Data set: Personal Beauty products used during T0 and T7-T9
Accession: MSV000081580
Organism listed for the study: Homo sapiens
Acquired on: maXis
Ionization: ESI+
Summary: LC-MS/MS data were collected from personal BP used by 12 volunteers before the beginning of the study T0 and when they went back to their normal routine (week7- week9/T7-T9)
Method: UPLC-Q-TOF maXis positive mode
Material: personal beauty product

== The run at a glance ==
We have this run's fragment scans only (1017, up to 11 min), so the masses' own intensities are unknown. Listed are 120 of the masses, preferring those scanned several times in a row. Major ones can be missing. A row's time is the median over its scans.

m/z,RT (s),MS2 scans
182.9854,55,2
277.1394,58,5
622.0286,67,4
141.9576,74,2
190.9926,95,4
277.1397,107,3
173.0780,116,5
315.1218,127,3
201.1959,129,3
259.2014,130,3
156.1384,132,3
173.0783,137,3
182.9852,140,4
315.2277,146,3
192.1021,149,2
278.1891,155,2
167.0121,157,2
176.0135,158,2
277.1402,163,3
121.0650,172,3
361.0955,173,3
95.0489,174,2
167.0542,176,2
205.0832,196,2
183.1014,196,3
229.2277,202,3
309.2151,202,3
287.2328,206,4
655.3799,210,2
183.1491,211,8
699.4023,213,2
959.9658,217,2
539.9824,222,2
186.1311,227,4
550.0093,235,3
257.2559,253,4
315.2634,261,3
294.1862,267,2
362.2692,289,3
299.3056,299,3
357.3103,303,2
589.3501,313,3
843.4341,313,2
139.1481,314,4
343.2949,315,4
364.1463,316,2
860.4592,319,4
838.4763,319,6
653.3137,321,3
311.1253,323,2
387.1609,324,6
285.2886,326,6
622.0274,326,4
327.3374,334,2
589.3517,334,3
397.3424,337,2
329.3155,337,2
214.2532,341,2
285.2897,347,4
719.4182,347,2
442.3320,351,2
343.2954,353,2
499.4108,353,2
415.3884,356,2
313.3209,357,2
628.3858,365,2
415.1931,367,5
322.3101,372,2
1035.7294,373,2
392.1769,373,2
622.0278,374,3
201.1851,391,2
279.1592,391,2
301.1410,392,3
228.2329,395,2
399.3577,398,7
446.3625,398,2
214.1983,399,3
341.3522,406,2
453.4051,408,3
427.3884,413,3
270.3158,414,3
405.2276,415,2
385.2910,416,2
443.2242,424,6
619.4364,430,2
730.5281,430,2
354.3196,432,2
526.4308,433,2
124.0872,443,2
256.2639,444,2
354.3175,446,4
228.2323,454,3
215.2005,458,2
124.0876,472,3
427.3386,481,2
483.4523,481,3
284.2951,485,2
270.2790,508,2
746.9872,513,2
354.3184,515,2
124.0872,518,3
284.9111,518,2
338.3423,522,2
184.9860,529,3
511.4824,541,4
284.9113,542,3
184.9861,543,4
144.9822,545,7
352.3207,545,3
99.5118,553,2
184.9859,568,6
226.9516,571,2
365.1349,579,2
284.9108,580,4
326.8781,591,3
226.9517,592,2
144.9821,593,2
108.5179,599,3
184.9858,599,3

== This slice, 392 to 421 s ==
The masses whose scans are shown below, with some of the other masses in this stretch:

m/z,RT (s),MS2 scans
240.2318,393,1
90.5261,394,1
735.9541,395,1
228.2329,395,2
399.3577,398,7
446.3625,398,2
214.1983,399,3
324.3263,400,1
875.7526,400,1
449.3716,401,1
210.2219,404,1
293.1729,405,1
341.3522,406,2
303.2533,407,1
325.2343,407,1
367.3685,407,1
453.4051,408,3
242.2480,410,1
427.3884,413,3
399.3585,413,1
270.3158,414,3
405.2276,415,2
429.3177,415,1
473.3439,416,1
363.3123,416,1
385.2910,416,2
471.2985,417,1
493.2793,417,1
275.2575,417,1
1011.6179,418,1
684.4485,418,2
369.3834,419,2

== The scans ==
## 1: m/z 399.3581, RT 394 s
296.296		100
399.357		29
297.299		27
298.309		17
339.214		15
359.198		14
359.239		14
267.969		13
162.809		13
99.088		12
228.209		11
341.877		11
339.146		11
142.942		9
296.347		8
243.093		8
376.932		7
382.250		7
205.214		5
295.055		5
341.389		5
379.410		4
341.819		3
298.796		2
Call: Best ion formula, uncertain: C23H47N2O3+.

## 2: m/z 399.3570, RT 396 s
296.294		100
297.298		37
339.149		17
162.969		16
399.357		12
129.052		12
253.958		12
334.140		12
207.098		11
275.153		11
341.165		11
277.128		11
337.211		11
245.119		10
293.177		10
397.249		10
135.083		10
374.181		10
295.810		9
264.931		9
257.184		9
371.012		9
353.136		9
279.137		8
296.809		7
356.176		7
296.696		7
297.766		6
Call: Best ion formula, uncertain: C23H47N2O3+. Some main peaks are unassigned, so the spectrum may be mixed.

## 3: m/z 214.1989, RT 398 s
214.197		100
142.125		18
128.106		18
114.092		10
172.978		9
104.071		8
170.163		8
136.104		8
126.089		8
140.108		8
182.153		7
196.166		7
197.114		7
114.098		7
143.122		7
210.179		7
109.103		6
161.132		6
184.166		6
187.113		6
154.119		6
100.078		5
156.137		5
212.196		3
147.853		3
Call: Unassigned.

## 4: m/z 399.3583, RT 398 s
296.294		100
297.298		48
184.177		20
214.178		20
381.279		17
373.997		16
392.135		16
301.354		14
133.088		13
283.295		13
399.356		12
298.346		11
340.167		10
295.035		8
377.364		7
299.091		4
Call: Best ion formula, uncertain: C23H47N2O3+.

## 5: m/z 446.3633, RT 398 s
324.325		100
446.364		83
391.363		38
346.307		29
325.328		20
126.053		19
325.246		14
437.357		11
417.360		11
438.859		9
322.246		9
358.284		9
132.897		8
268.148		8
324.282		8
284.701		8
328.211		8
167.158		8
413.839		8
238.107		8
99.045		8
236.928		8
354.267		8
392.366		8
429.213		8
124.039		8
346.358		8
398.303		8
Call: Best ion formula, uncertain: C28H48NO3+.
Peak formulas, by exact mass: 99.045 = C5H7O2+ | 124.039 = C6H6NO2+ | 324.325 = C21H42NO+ loss of C7H6O2 | 346.307 = C23H40NO+ loss of C5H8O2 | 398.303 = C26H40NO2+ | 446.364 = precursor

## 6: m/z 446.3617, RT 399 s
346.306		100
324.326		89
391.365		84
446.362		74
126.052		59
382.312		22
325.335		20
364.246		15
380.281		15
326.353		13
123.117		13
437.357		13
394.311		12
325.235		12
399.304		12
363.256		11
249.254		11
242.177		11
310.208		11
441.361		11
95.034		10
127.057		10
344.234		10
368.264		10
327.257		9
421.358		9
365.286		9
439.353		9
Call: Unknown.

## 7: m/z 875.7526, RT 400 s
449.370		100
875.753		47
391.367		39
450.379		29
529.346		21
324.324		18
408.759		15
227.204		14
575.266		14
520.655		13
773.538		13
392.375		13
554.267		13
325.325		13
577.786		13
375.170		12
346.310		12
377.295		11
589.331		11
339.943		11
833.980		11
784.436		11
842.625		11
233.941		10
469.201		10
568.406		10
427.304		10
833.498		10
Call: Best ion formula, uncertain: C50H100N4NaO6+. Another ion of the same compound would help confirm this.

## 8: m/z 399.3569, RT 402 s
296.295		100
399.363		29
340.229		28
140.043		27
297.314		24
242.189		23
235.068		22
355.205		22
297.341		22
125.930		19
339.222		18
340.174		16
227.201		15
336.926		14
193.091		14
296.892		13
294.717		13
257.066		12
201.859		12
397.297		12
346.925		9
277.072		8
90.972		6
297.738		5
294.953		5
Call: Best ion formula, uncertain: C23H47N2O3+. Some main peaks are unassigned, so the spectrum may be mixed.

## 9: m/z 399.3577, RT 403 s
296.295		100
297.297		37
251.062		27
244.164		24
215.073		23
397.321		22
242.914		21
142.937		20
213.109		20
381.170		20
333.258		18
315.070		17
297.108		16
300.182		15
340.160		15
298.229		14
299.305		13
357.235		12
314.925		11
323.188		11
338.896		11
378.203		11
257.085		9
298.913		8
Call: Best ion formula, uncertain: C23H47N2O3+. Some main peaks are unassigned, so the spectrum may be mixed.

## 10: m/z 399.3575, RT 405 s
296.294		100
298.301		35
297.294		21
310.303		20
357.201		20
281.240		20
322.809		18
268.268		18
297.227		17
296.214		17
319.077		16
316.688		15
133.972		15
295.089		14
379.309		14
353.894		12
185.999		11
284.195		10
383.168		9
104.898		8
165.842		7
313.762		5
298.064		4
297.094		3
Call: Best ion formula, uncertain: C23H47N2O3+. Some main peaks are unassigned, so the spectrum may be mixed.

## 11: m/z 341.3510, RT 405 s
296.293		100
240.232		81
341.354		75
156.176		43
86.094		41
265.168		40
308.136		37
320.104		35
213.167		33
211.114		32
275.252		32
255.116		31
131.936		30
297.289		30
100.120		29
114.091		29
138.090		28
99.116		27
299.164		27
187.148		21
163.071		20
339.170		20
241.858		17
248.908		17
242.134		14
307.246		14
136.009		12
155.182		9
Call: Neutral losses: C2H7N to 296.293.

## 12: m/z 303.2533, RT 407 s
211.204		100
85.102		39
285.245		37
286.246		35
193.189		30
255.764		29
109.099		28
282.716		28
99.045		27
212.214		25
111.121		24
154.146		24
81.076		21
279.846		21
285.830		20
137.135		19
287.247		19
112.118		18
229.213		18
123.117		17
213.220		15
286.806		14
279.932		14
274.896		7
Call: [M+H]+ of MG 14:0, C17H34O4. Some main peaks are unassigned, so the spectrum may be mixed.

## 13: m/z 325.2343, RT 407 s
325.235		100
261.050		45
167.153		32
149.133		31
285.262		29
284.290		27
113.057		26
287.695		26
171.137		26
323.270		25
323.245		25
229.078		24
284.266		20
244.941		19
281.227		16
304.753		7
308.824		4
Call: Comes out with scan 12, and together they fit one molecule, C17H34O4, as [M+H]+ there and [M+Na]+ here. The ion is then C17H34NaO4+.

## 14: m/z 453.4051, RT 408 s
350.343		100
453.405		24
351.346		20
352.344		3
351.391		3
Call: Candidate ion formulas, none certain: C27H53N2O3+, score 0.26.

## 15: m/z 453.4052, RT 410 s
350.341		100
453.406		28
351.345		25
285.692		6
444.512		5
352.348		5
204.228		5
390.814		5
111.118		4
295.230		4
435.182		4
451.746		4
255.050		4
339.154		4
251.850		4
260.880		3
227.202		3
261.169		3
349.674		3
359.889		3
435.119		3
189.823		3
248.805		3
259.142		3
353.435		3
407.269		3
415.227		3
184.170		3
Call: Best ion formula, uncertain: C27H53N2O3+.
Peak formulas, by exact mass: 350.341 = C23H44NO+ loss of C4H9NO2 | 453.406 = precursor

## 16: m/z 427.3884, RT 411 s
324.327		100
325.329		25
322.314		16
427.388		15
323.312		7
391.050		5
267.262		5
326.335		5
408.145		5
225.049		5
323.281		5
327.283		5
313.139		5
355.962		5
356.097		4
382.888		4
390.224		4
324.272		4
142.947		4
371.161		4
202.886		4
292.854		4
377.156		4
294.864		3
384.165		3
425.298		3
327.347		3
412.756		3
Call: Best ion formula, uncertain: C25H51N2O3+. A better scan would help confirm this.
Peak formulas, by exact mass: 324.327 = C21H42NO+ loss of C4H9NO2 | 427.388 = precursor
Candidates for C25H50N2O3 [M+H]+, with the chance of each: carboxymethyl-dimethyl-[3-(octadecanoylamino)propyl]azanium, CCCCCCCCCCCCCCCCCC(=O)NCCC[N+](C)(C)CC(=O)[O-] (0.32) | CC(C)CCCCCCCCCCCCCCC(=O)NCCC[N+](C)(C)CC(=O)[O-] (0.05) | none of these (0.63)

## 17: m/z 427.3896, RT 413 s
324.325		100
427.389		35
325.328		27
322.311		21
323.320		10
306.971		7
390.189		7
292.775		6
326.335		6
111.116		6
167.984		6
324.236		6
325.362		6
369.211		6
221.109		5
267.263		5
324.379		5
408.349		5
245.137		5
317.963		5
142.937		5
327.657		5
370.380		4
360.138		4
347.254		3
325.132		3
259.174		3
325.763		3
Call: Best ion formula, uncertain: C25H51N2O3+.
Peak formulas, by exact mass: 111.116 = C8H15+ | 322.311 = C21H40NO+ loss of C4H11NO2 | 324.325 = C21H42NO+ loss of C4H9NO2 | 427.389 = precursor
Candidates for C25H50N2O3 [M+H]+, with the chance of each: carboxymethyl-dimethyl-[3-(octadecanoylamino)propyl]azanium, CCCCCCCCCCCCCCCCCC(=O)NCCC[N+](C)(C)CC(=O)[O-] (0.32) | CC(C)CCCCCCCCCCCCCCC(=O)NCCC[N+](C)(C)CC(=O)[O-] (0.03) | none of these (0.65)

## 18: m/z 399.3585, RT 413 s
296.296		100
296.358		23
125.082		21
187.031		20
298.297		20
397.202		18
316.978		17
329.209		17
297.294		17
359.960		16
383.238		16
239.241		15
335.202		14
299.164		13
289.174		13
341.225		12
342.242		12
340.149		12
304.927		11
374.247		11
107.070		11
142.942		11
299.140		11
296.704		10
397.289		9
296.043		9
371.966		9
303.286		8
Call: Best ion formula, uncertain: C23H47N2O3+. Some main peaks are unassigned, so the spectrum may be mixed.

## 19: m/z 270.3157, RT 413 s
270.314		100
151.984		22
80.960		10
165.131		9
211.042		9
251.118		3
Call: Best ion formula, uncertain: C18H40N+.

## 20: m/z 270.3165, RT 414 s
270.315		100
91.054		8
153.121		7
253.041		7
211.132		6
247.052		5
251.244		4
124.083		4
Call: Best ion formula, uncertain: C18H40N+.

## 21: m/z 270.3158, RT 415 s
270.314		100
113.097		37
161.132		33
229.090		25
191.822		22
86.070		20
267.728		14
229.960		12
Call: Best ion formula, uncertain: C18H40N+. Some main peaks are unassigned, so the spectrum may be mixed.

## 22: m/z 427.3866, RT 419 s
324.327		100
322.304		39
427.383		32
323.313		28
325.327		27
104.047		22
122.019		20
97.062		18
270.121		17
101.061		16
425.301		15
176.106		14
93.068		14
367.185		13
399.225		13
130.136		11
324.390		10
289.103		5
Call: Best ion formula, uncertain: C25H51N2O3+. A better scan would help confirm this.

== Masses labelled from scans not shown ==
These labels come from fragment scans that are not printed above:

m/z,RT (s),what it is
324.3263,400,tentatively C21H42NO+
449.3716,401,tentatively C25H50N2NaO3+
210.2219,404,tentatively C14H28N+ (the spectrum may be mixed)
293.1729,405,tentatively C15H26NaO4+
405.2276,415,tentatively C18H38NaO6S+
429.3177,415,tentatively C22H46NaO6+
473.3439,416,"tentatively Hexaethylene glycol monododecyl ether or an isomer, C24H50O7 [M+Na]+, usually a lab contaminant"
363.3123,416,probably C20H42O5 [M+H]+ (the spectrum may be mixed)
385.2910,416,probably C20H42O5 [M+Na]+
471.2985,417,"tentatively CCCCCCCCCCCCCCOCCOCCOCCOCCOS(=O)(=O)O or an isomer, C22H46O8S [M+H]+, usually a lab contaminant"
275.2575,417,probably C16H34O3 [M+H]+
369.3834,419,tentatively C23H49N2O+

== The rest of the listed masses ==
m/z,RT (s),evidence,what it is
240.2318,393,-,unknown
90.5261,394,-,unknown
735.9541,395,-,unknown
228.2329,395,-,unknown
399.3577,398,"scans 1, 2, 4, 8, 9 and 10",tentatively C23H47N2O3+
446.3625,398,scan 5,tentatively C28H48NO3+
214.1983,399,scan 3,unknown
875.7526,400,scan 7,tentatively C50H100N4NaO6+
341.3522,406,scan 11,unknown
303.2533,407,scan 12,"likely MG 14:0, C17H34O4 [M+H]+ (the spectrum may be mixed)"
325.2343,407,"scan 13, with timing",probably [M+Na]+ of the molecule that gives 303.2533 (likely MG 14:0)
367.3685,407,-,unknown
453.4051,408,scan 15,tentatively C27H53N2O3+
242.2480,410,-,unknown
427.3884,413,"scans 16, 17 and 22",tentatively C25H51N2O3+
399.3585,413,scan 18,tentatively C23H47N2O3+ (the spectrum may be mixed)
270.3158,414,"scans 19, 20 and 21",tentatively C18H40N+
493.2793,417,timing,"probably [M+Na]+ of the molecule that gives 471.2985 (tentatively CCCCCCCCCCCCCCOCCOCCOCCOCCOS(=O)(=O)O or an isomer), usually a lab contaminant"
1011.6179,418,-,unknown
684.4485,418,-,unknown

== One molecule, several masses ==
- At 407 s, 2 masses probably come from one molecule, likely MG 14:0 (C17H34O4): 303.2533 [M+H]+ and 325.2343 [M+Na]+.
- At 417 s, 2 masses probably come from one molecule, tentatively CCCCCCCCCCCCCCOCCOCCOCCOCCOS(=O)(=O)O or an isomer (C22H46O8S), usually a lab contaminant: 471.2985 [M+H]+ and 493.2793 [M+Na]+.